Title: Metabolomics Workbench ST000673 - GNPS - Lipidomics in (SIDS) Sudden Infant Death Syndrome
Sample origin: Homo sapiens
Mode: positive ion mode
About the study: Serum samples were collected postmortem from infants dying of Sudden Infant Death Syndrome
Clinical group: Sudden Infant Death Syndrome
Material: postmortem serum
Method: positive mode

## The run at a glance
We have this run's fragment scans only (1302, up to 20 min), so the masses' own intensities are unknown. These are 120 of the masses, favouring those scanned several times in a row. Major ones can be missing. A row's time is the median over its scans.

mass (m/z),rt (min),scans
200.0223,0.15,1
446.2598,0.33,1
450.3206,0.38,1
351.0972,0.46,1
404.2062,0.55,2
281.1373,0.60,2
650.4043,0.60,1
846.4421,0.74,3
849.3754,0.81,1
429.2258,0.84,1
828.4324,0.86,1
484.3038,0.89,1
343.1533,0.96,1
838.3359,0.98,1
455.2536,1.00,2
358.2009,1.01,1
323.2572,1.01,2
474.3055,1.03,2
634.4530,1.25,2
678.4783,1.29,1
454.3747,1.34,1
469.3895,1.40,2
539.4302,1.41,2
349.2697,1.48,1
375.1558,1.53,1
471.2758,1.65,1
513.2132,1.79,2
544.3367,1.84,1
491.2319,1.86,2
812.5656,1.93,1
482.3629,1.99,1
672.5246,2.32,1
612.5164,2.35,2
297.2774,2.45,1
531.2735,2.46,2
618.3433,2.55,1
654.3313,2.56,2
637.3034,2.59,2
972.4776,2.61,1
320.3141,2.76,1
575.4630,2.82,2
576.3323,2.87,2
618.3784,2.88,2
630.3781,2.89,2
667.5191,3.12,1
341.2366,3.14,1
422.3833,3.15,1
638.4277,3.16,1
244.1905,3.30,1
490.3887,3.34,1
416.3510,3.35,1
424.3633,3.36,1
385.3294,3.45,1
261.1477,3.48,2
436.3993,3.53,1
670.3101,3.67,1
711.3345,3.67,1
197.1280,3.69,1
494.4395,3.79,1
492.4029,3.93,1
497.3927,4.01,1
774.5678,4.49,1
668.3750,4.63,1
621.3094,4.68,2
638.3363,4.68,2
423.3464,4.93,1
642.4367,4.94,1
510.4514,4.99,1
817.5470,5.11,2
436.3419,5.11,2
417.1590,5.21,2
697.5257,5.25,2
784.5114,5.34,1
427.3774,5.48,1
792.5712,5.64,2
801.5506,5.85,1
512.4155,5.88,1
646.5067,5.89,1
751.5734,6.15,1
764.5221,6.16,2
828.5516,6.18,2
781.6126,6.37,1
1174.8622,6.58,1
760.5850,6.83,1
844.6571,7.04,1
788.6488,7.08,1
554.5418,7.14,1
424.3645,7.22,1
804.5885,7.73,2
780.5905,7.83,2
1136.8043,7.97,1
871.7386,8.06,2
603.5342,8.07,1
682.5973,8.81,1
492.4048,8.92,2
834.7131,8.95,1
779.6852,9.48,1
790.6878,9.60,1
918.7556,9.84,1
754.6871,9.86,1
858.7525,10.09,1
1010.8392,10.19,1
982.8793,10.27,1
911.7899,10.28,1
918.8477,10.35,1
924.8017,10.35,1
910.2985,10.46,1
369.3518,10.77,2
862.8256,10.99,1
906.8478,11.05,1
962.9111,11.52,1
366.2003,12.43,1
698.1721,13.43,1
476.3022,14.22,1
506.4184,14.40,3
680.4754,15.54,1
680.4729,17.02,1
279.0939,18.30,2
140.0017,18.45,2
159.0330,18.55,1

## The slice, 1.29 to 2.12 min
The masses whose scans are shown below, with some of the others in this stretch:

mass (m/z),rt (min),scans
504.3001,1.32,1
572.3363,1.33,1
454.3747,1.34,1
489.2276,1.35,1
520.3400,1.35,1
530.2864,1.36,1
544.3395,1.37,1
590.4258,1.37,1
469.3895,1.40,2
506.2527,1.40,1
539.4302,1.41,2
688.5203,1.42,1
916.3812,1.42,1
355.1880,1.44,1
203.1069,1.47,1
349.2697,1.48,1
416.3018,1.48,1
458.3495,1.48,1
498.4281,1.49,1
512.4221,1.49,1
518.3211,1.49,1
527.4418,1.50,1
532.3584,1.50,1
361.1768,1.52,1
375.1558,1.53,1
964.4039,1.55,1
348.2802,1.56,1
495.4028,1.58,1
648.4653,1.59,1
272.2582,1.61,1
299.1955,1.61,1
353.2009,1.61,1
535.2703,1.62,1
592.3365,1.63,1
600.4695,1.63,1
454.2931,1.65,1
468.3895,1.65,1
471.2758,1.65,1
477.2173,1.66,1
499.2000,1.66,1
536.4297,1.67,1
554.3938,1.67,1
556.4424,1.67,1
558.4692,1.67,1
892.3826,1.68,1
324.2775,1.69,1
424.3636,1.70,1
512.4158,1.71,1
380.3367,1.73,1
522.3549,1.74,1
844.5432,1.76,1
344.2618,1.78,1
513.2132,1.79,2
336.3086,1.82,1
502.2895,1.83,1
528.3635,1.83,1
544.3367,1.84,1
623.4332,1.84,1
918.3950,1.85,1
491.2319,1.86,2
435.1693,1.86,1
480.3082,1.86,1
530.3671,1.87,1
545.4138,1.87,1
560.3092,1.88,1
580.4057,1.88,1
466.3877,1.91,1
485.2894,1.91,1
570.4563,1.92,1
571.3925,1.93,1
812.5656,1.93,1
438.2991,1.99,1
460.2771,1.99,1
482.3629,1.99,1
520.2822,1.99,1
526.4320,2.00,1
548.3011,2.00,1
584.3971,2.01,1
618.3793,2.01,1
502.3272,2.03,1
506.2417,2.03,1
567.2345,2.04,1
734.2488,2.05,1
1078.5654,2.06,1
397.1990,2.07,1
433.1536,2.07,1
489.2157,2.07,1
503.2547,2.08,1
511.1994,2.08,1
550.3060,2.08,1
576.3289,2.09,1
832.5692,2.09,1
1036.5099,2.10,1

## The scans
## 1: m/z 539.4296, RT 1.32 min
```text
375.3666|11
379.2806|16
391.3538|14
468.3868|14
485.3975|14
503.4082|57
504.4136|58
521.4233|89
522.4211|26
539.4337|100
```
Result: Precursor loses 2 H2O to 503.4082, 3 H2O to 485.3975.

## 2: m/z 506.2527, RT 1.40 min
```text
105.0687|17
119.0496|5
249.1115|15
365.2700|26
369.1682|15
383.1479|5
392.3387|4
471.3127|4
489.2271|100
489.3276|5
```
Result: Ion formula probably C30H36NO6+. Confidence 0.57.
Assigned peaks:
- 489.2271 = C30H33O6+ (NH3 lost)
- 383.1479 = C22H23O6+
- 369.1682 = C22H25O5+
- 249.1115 = C14H17O4+
- 119.0496 = C8H7O+

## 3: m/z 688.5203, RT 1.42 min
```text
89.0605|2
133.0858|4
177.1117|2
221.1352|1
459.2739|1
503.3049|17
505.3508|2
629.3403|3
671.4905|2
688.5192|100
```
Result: C34H74NO12+; most likely C34H70O12 as [M+NH4]+. No structure assigned. Confidence 0.97. Likely class: Organooxygen compounds.
Assigned peaks:
- 688.5192 = C34H74NO12+ (precursor)
- 671.4905 = C34H71O12+ (NH3 lost)
- 503.3049 = C22H47O12+
- 177.1117 = C8H17O4+
- 133.0858 = C6H13O3+
- 89.0605 = C4H9O2+
Chance of each structure for C34H70O12 [M+NH4]+:
- CCCCCCCCCCCCOCCOCCOCCOCCOCCOCCOCCOCCOCCOCCOCCO, p=15%
- CCCCCCCCCCC(C)OCCOCCOCCOCCOCCOCCOCCOCCOCCOCCOCCO (in silico), p=5%
- not listed, p=80%

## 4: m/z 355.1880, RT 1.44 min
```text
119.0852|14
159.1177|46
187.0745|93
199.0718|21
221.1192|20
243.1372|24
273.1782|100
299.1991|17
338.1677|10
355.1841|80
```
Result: Small ions: 159.1177 C12H15+, 119.0852 C9H11+.

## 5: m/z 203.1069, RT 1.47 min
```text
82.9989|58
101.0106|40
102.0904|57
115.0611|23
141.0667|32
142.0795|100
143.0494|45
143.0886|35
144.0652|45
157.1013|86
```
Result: Ion formula probably C13H15O2+. This spectrum alone may not be enough to confirm it. Much of the strong signal is not assigned to this ion.

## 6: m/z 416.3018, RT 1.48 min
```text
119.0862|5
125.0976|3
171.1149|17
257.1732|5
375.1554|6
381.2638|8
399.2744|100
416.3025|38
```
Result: Precursor loses NH3 to 399.2744. Formula candidates: C22H42NO6+, score 0.61. The first would be C22H38O6 as [M+NH4]+. If C22H42NO6+: fragments: 399.2744 C22H39O6+, 381.2638 C22H37O5+, 119.0862 C9H11+.

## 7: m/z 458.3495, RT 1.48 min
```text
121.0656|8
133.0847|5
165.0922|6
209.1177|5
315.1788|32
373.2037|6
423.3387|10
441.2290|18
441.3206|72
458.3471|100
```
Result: C25H48NO6+; most likely C25H44O6 as [M+NH4]+. No structure assigned. A better scan would help confirm this. Confidence 0.80.
Assigned peaks:
- 458.3471 = C25H48NO6+ (precursor)
- 441.3206 = C25H45O6+ (NH3 lost)
- 315.1788 = C16H27O6+
- 209.1177 = C12H17O3+
- 121.0656 = C8H9O+
Chance of each structure for C25H44O6 [M+NH4]+:
- CCCCCCC(C)(C)c1ccc(OCCOCCOCCOCCOCCO)cc1, p=36%
- CCCCCCCCCc1ccc(OCCOCCOCCOCCOCCO)cc1, p=4%
- CCC(C)CCC(CC)c1ccc(OCCOCCOCCOCCOCCO)cc1, p=3%
- CCCCCC(C)(CC)c1ccc(OCCOCCOCCOCCOCCO)cc1, p=3%
- not listed, p=54%

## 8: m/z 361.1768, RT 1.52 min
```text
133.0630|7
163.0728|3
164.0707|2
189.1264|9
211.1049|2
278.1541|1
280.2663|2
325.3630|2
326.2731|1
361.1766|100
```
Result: Ion formula C22H26NaO3+; adduct and structure open. This ion alone may not settle the call. Confidence 0.97.
Assigned peaks:
- 361.1766 = C22H26NaO3+ (precursor)
- 189.1264 = C13H17O+
- 163.0728 = C8H12NaO2+
- 133.0630 = C7H10NaO+

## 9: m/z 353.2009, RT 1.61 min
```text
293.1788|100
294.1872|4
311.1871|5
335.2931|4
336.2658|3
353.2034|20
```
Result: Precursor loses C2H4O2 to 293.1788. Formula candidates: C16H33O6S+, score 0.15.

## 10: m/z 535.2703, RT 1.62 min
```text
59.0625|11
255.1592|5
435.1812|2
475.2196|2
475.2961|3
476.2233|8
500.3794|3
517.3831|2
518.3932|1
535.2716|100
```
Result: No annotation.

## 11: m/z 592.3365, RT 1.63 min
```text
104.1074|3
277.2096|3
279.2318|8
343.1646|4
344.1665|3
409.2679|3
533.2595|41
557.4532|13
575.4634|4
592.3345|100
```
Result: Ion formula probably C30H52NNaO7P+.

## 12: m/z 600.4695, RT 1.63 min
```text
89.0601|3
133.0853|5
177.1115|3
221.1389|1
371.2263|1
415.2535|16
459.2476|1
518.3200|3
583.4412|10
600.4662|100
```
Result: Tentatively Polidocanol, CCCCCCCCCCCCOCCOCCOCCOCCOCCOCCOCCOCCOCCO or a related isomer (C30H62O10, [M+NH4]+). Confidence 0.65. Likely class: Organooxygen compounds.
Assigned peaks:
- 600.4662 = C30H66NO10+ (precursor)
- 583.4412 = C30H63O10+ (NH3 lost)
- 415.2535 = C18H39O10+
- 371.2263 = C16H35O9+
- 221.1389 = C10H21O5+
- 177.1115 = C8H17O4+
- 133.0853 = C6H13O3+
- 89.0601 = C4H9O2+

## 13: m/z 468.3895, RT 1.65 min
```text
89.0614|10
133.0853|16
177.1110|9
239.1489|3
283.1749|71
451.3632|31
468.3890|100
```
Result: Tentatively Hexaethylene glycol monododecyl ether, CCCCCCCCCCCCOCCOCCOCCOCCOCCOCCO or a related isomer (C24H50O7, [M+NH4]+). Confidence 0.51.
Assigned peaks:
- 468.3890 = C24H54NO7+ (precursor)
- 451.3632 = C24H51O7+ (NH3 lost)
- 283.1749 = C12H27O7+
Chance of each structure for C24H50O7 [M+NH4]+:
- Hexaethylene glycol monododecyl ether, CCCCCCCCCCCCOCCOCCOCCOCCOCCOCCO, p=27%
- CCCCCCCCCCC(C)OCCOCCOCCOCCOCCOCCO (in silico), p=4%
- CCCCCCCC(CCCC)OCCOCCOCCOCCOCCOCCO, p=3%
- not listed, p=66%

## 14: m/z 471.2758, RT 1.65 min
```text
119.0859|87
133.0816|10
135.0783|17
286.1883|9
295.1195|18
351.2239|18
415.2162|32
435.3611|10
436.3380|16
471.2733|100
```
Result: Ion formula probably C29H35N4O2+. Confidence 0.54.
Assigned peaks:
- 471.2733 = C29H35N4O2+ (precursor)
- 295.1195 = C16H15N4O2+
- 135.0783 = C7H9N3+•
- 119.0859 = C9H11+

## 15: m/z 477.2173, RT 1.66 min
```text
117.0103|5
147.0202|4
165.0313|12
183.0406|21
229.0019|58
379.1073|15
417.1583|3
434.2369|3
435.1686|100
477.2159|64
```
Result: Ion formula probably C22H39O7P2+. Confidence 0.74. Likely class: Benzene and substituted derivatives.
Assigned peaks:
- 477.2159 = C22H39O7P2+ (precursor)
- 435.1686 = C19H33O7P2+ (C3H6 lost)
- 379.1073 = C15H25O7P2+ (C7H14 lost)
- 229.0019 = C5H11O6P2+
- 165.0313 = C5H10O4P+
- 147.0202 = C5H8O3P+

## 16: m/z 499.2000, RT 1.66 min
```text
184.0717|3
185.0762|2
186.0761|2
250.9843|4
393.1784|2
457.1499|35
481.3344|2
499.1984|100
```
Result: Ion formula probably C22H38NaO7P2+. This ion alone may not settle the call. Confidence 0.69.
Assigned peaks:
- 499.1984 = C22H38NaO7P2+ (precursor)
- 457.1499 = C19H32NaO7P2+ (C3H6 lost)
- 250.9843 = C5H10NaO6P2+

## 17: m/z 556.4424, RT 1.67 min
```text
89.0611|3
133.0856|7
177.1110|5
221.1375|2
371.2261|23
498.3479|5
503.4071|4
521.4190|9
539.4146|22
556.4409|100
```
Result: Tentatively Octaethylene glycol monododecyl ether, CCCCCCCCCCCCOCCOCCOCCOCCOCCOCCOCCOCCO or a related isomer (C28H58O9, [M+NH4]+). Confidence 0.59. Likely class: Organooxygen compounds.
Assigned peaks:
- 556.4409 = C28H62NO9+ (precursor)
- 539.4146 = C28H59O9+ (NH3 lost)
- 371.2261 = C16H35O9+
- 221.1375 = C10H21O5+
- 133.0856 = C6H13O3+

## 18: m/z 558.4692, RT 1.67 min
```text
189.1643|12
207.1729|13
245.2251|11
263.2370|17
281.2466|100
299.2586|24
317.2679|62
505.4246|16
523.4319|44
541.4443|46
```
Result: Ion formula probably C32H64NO6+. Confidence 0.89.
Assigned peaks:
- 541.4443 = C32H61O6+ (NH3 lost)
- 505.4246 = C32H57O4+ (2 H2O + NH3 lost)
- 317.2679 = C18H37O4+
- 299.2586 = C18H35O3+
- 281.2466 = C18H33O2+
- 263.2370 = C18H31O+
- 245.2251 = C18H29+
- 189.1643 = C14H21+

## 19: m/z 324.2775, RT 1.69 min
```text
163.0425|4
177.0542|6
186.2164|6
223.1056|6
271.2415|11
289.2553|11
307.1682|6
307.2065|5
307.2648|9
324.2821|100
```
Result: No annotation.

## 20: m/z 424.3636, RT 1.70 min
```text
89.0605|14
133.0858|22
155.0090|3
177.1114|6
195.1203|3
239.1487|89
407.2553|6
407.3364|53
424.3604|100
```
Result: Precursor loses NH3 to 407.3364. Small ions: 89.0605 C4H9O2+.

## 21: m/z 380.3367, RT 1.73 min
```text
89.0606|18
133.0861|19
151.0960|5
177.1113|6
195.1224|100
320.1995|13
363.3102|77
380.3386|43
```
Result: Likely 3,6,9,12-Tetraoxatetracosan-1-ol, CCCCCCCCCCCCOCCOCCOCCOCCO or a close isomer (C20H42O5, [M+NH4]+). Confidence 0.79.
Assigned peaks:
- 380.3386 = C20H46NO5+ (precursor)
- 363.3102 = C20H43O5+ (NH3 lost)
- 195.1224 = C8H19O5+
- 151.0960 = C6H15O4+

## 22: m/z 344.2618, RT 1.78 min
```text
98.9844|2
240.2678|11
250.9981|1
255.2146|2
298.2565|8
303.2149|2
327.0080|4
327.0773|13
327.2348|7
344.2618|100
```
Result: C19H38NO2S+; most likely C19H37NO2S as [M+H]+. No structure assigned. Confidence 0.85.
Assigned peaks:
- 344.2618 = C19H38NO2S+ (precursor)
- 327.2348 = C19H35O2S+ (NH3 lost)
- 298.2565 = C18H36NS+ (CH2O2 lost)
- 255.2146 = C16H31S+ (C3H7NO2 lost)
- 240.2678 = C16H34N+
Chance of each structure for C19H37NO2S [M+H]+:
- CCCCCCCCCCCCCCCC1NC(C(=O)O)CS1 (in silico), p=20%
- not listed, p=80%

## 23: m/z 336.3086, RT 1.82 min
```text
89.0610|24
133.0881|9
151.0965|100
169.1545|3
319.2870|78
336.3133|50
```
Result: Ion formula probably C18H42NO4+. A better scan would help confirm this.

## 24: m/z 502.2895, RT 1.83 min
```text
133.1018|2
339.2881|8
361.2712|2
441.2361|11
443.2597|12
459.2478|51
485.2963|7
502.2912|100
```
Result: Level 3: C23H46NO7P | [M+Na]+ | LPE 18:1 or isomer.
Assigned peaks:
- 502.2912 = C23H46NNaO7P+ (precursor)
- 459.2478 = C21H41NaO7P+ (C2H5N lost)
- 441.2361 = C21H39NaO6P+ (C2H7NO lost)
- 361.2712 = C21H38NaO3+

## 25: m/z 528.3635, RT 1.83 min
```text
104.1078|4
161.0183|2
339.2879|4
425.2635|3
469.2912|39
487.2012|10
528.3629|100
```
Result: Precursor loses C3H9N to 469.2912. Small ions: 104.1078 C5H14NO+.

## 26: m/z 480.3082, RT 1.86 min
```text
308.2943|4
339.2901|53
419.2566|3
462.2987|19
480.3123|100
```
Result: Appears at about the same time as scan 24, and together they fit one molecule, C23H46NO7P, as [M+Na]+ there and [M+H]+ here. LPE 18:1, C23H46NO7P, [M+H]+; lysophosphatidylethanolamine by its class-specific fragments.
Assigned peaks:
- 480.3123 = C23H47NO7P+ (precursor)
- 462.2987 = C23H45NO6P+ (H2O lost)
- 419.2566 = C21H40O6P+ (C2H7NO lost)
- 339.2901 = C21H39O3+
- 308.2943 = C20H38NO+

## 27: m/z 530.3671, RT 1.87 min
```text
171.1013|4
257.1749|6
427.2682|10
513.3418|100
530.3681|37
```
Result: C28H52NO8+; most likely C28H48O8 as [M+NH4]+. No structure assigned. Confidence 0.84.
Assigned peaks:
- 530.3681 = C28H52NO8+ (precursor)
- 513.3418 = C28H49O8+ (NH3 lost)
- 427.2682 = C23H39O7+
- 257.1749 = C14H25O4+
- 171.1013 = C9H15O3+
Chance of each structure for C28H48O8 [M+NH4]+:
- CC1(C)COC(=O)CCCCCCCC(=O)OCC(C)(C)COC(=O)CCCCCCCC(=O)OC1 (in silico), p=14%
- not listed, p=86%

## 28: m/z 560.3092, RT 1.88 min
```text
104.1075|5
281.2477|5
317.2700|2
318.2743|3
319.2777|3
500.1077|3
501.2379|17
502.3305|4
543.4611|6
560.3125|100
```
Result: Tentatively the lipid LPC 18:1 (C26H52NO7P, [M+K]+). A better scan would help confirm this. Confidence 0.69.
Assigned peaks:
- 560.3125 = C26H52KNO7P+ (precursor)
- 502.3305 = C26H49NO6P+
- 501.2379 = C23H43KO7P+ (C3H9N lost)
- 317.2700 = C18H37O4+
- 281.2477 = C18H33O2+
- 104.1075 = C5H14NO+

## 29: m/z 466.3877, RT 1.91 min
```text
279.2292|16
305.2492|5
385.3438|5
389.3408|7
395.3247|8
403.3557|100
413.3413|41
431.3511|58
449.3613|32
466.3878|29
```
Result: Ion formula C28H52NO4+; adduct and structure open. Confidence 1.00.
Assigned peaks:
- 466.3878 = C28H52NO4+ (precursor)
- 449.3613 = C28H49O4+ (NH3 lost)
- 431.3511 = C28H47O3+ (H2O + NH3 lost)
- 413.3413 = C28H45O2+ (2 H2O + NH3 lost)
- 403.3557 = C27H47O2+ (CH5NO2 lost)
- 389.3408 = C26H45O2+ (C2H7NO2 lost)
- 305.2492 = C20H33O2+

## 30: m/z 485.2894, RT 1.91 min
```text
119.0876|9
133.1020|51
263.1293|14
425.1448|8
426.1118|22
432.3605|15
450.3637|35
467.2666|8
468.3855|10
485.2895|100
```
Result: Likely CCCc1ccc(C2OC(C(O)CO)C3OC(c4ccc(CCC)cc4)OC(CCC)C3O2)cc1 (C29H40O6, [M+H]+).

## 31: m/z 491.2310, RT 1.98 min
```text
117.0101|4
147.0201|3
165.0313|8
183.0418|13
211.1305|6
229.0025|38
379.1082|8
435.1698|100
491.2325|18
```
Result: Ion formula probably C23H41O7P2+. Confidence 0.59. Likely class: Benzene and substituted derivatives.
Assigned peaks:
- 491.2325 = C23H41O7P2+ (precursor)
- 435.1698 = C19H33O7P2+ (C4H8 lost)
- 379.1082 = C15H25O7P2+
- 229.0025 = C5H11O6P2+
- 165.0313 = C5H10O4P+

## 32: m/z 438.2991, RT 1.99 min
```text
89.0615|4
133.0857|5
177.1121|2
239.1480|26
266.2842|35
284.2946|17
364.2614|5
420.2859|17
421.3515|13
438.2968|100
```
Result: Tentative: LPE O-16:1 (C21H44NO6P, [M+H]+). Double-bond position and branching are not determined.
Assigned peaks:
- 438.2968 = C21H45NO6P+ (precursor)
- 420.2859 = C21H43NO5P+ (H2O lost)
- 364.2614 = C18H39NO4P+ (C3H6O2 lost)
- 284.2946 = C18H38NO+
- 266.2842 = C18H36N+

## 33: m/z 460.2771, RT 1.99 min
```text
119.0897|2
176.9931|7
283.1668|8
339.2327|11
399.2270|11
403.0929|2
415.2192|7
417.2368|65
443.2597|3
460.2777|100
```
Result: Tentatively the lipid LPE O-16:1 (C21H44NO6P, [M+Na]+). Confidence 0.70.
Assigned peaks:
- 460.2777 = C21H44NNaO6P+ (precursor)
- 417.2368 = C19H39NaO6P+ (C2H5N lost)
- 399.2270 = C19H37NaO5P+ (C2H7NO lost)
- 283.1668 = C12H28O5P+
- 176.9931 = C3H7NaO5P+

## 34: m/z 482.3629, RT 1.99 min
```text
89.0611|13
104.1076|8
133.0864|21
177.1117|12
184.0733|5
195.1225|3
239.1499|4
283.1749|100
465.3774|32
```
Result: Ion formula probably C24H53NO6P+.

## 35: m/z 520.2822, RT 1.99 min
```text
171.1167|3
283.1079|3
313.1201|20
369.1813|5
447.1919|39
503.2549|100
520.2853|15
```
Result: Precursor loses NH3 to 503.2549. Formula candidates: C30H38N3O5+, score 0.20.

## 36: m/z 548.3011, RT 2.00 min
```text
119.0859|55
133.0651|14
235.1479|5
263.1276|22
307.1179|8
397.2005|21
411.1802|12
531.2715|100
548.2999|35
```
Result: C33H42NO6+; most likely C33H38O6 as [M+NH4]+. No structure assigned. Confidence 0.90.
Assigned peaks:
- 548.2999 = C33H42NO6+ (precursor)
- 531.2715 = C33H39O6+ (NH3 lost)
- 411.1802 = C24H27O6+
- 397.2005 = C24H29O5+
- 307.1179 = C16H19O6+
- 263.1276 = C15H19O4+
- 235.1479 = C18H19+
- 133.0651 = C9H9O+
- 119.0859 = C9H11+

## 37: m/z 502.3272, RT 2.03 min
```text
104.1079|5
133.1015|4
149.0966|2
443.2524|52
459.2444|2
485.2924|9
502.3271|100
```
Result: Precursor loses C3H9N to 443.2524. Small ions: 133.1015 C10H13+, 104.1079 C5H14NO+.

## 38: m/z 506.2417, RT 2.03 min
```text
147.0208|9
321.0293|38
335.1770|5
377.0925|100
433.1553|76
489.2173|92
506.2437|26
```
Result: C23H42NO7P2+; most likely C23H38O7P2 as [M+NH4]+. No structure assigned. Confidence 0.81.
Assigned peaks:
- 506.2437 = C23H42NO7P2+ (precursor)
- 489.2173 = C23H39O7P2+ (NH3 lost)
- 433.1553 = C19H31O7P2+ (C4H11N lost)
- 377.0925 = C15H23O7P2+
- 335.1770 = C19H28O3P+
- 321.0293 = C11H15O7P2+
- 147.0208 = C5H8O3P+
Chance of each structure for C23H38O7P2 [M+NH4]+:
- CC(C)(C)c1cc(C(C)(C)C)c(OP2OCC3(CO2)COP(=O)(O)OC3)c(C(C)(C)C)c1 (in silico), p=18%
- not listed, p=82%

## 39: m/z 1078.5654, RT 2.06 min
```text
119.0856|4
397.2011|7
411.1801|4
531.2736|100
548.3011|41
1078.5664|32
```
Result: Appears at about the same time as scan 36, and the two masses fit one molecule, C33H38O6, as [M+NH4]+ there and [2M+NH4]+ here. The ion is then C66H80NO12+.

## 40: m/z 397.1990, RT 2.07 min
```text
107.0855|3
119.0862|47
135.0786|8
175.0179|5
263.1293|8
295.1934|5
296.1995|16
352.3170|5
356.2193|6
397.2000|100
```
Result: Ion formula probably C24H29O5+. Confidence 0.66.
Assigned peaks:
- 397.2000 = C24H29O5+ (precursor)
- 263.1293 = C15H19O4+
- 119.0862 = C9H11+
- 107.0855 = C8H11+
Chance of each structure for C24H30O6 [M+H-H2O]+:
- Dimethyldibenzylidene sorbitol, Cc1ccc(C2OC3COC(c4ccc(C)c(C)c4)OC3C(C(O)CO)O2)cc1C, p=17%
- not listed, p=83%

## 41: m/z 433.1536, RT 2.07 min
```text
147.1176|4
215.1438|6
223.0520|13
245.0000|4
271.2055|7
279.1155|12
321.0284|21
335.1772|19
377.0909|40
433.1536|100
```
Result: Precursor loses C4H8 to 377.0909, H3PO4 to 335.1772. Small ions: 147.1176 C11H15+. Formula candidates: C24H27NaO4P+, score 0.09.

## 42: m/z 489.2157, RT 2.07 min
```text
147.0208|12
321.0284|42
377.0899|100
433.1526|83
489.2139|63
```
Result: Appears at about the same time as scan 38, and together they fit one molecule, C23H38O7P2, as [M+NH4]+ there and [M+H]+ here. So this ion is probably C23H39O7P2+.
Assigned peaks:
- 489.2139 = C23H39O7P2+ (precursor)
- 433.1526 = C19H31O7P2+ (C4H8 lost)
- 377.0899 = C15H23O7P2+
- 321.0284 = C11H15O7P2+
- 147.0208 = C5H8O3P+

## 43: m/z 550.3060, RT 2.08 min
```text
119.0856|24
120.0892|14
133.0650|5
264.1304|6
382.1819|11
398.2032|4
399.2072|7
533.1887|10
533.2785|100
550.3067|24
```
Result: Precursor loses NH3 to 533.2785. Formula candidates: C35H40N3O3+, score 0.64; C32H41FN3O4+, score 0.10. If C35H40N3O3+: fragment formulas: 533.2785 C35H37N2O3+, 399.2072 C26H27N2O2+, 382.1819 C26H24NO2+, 133.0650 C9H9O+, 119.0856 C9H11+.

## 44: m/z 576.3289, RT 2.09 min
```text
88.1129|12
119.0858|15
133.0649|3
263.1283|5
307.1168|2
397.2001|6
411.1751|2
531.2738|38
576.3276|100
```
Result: Precursor loses C2H7N to 531.2738. Formula candidates: C28H51NO9P+, score 0.70. The first would be C28H50NO9P as [M+H]+. If C28H51NO9P+: assigned product ions: 531.2738 C26H44O9P+, 397.2001 C17H34O8P+, 263.1283 C15H19O4+, 133.0649 C9H9O+, 119.0858 C9H11+, 88.1129 C5H14N+.

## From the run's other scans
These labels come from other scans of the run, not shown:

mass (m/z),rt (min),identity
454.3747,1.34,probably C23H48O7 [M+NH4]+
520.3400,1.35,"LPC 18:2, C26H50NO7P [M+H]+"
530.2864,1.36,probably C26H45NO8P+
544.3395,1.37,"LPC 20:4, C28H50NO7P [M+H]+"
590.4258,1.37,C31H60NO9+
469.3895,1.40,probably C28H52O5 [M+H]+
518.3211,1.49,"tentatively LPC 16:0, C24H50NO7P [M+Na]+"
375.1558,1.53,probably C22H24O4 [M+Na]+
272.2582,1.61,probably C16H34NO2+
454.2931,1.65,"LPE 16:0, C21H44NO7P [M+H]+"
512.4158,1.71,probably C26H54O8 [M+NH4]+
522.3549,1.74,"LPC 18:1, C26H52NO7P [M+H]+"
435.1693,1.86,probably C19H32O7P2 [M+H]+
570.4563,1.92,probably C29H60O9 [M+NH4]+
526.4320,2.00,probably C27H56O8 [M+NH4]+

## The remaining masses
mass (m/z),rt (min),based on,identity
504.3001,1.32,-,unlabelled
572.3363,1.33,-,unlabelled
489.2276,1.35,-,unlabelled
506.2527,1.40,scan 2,tentatively C30H36NO6+
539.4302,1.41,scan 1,unlabelled
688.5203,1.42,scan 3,probably C34H70O12 [M+NH4]+
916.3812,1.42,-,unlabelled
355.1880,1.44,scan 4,unlabelled
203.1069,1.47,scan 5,tentatively C13H15O2+ (the spectrum may be mixed)
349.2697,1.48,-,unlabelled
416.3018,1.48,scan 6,unlabelled
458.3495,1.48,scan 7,probably C25H44O6 [M+NH4]+
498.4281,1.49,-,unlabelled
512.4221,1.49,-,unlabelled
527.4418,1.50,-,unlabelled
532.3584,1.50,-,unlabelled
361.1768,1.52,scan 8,probably C22H26NaO3+
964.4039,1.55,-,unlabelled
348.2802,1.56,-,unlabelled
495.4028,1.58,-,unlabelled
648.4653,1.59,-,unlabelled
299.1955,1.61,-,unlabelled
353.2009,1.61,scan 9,unlabelled
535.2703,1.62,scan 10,unlabelled
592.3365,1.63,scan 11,tentatively C30H52NNaO7P+
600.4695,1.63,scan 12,"tentatively Polidocanol or an isomer, C30H62O10 [M+NH4]+, usually a lab contaminant"
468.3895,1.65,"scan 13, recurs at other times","tentatively Hexaethylene glycol monododecyl ether or an isomer, C24H50O7 [M+NH4]+, usually a lab contaminant (perhaps background, or a peak's tail)"
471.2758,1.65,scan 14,tentatively C29H35N4O2+
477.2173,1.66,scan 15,tentatively C22H39O7P2+
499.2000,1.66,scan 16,tentatively C22H38NaO7P2+
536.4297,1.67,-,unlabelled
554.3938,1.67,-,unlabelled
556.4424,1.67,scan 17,"tentatively Octaethylene glycol monododecyl ether or an isomer, C28H58O9 [M+NH4]+, usually a lab contaminant"
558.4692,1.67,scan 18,tentatively C32H64NO6+
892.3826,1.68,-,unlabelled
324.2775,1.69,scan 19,unlabelled
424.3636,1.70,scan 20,unlabelled
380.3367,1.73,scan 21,"likely 3,6,9,12-Tetraoxatetracosan-1-ol or an isomer, C20H42O5 [M+NH4]+, usually a lab contaminant"
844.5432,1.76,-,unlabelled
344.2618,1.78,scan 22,probably C19H37NO2S [M+H]+
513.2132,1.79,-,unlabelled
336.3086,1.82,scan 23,tentatively C18H42NO4+
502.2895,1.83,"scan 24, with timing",probably [M+Na]+ of the molecule that gives 480.3082 (LPE 18:1)
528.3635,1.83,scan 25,unlabelled
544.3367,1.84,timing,probably [M+Na]+ of the molecule that gives 560.3092 (tentatively LPC 18:1)
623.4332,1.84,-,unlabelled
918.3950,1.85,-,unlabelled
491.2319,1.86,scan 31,tentatively C23H41O7P2+
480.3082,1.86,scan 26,"LPE 18:1, C23H46NO7P [M+H]+"
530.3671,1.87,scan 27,probably C28H48O8 [M+NH4]+
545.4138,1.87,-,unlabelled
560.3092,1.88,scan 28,"tentatively LPC 18:1, C26H52NO7P [M+K]+"
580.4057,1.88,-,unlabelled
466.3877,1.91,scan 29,C28H52NO4+
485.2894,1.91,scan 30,"likely CCCc1ccc(C2OC(C(O)CO)C3OC(c4ccc(CCC)cc4)OC(CCC)C3O2)cc1, C29H40O6 [M+H]+"
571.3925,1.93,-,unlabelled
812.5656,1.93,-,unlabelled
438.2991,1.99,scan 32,"tentatively LPE O-16:1 or an isomer, C21H44NO6P [M+H]+"
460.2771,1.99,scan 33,"tentatively LPE O-16:1, C21H44NO6P [M+Na]+"
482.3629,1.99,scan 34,tentatively C24H53NO6P+
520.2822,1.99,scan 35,unlabelled
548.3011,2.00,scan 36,probably C33H38O6 [M+NH4]+
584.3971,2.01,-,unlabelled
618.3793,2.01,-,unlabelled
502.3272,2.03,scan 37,unlabelled
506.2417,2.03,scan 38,probably C23H38O7P2 [M+NH4]+
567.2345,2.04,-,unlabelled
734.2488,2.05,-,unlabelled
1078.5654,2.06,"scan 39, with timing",probably [2M+NH4]+ of the molecule that gives 548.3011 (C33H38O6)
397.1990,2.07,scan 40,tentatively C24H29O5+
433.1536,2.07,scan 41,unlabelled
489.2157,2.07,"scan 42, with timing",probably [M+H]+ of the molecule that gives 506.2417 (C23H38O7P2)
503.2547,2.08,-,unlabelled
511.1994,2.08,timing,probably [M+Na]+ of the molecule that gives 506.2417 (C23H38O7P2)
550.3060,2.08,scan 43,unlabelled
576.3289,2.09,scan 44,unlabelled
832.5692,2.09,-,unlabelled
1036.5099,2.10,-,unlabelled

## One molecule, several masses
- At 1.86 min, 2 masses probably come from one molecule, LPE 18:1 (C23H46NO7P): 480.3082 [M+H]+ and 502.2895 [M+Na]+.
- At 1.88 min, 2 masses probably come from one molecule, tentatively LPC 18:1 (C26H52NO7P): 560.3092 [M+K]+ and 544.3367 [M+Na]+.
- At 2.00 min, 2 masses probably come from one molecule, C33H38O6: 548.3011 [M+NH4]+ and 1078.5654 [2M+NH4]+.
- At 2.03 min, 3 masses probably come from one molecule, C23H38O7P2: 506.2417 [M+NH4]+, 489.2157 [M+H]+ and 511.1994 [M+Na]+.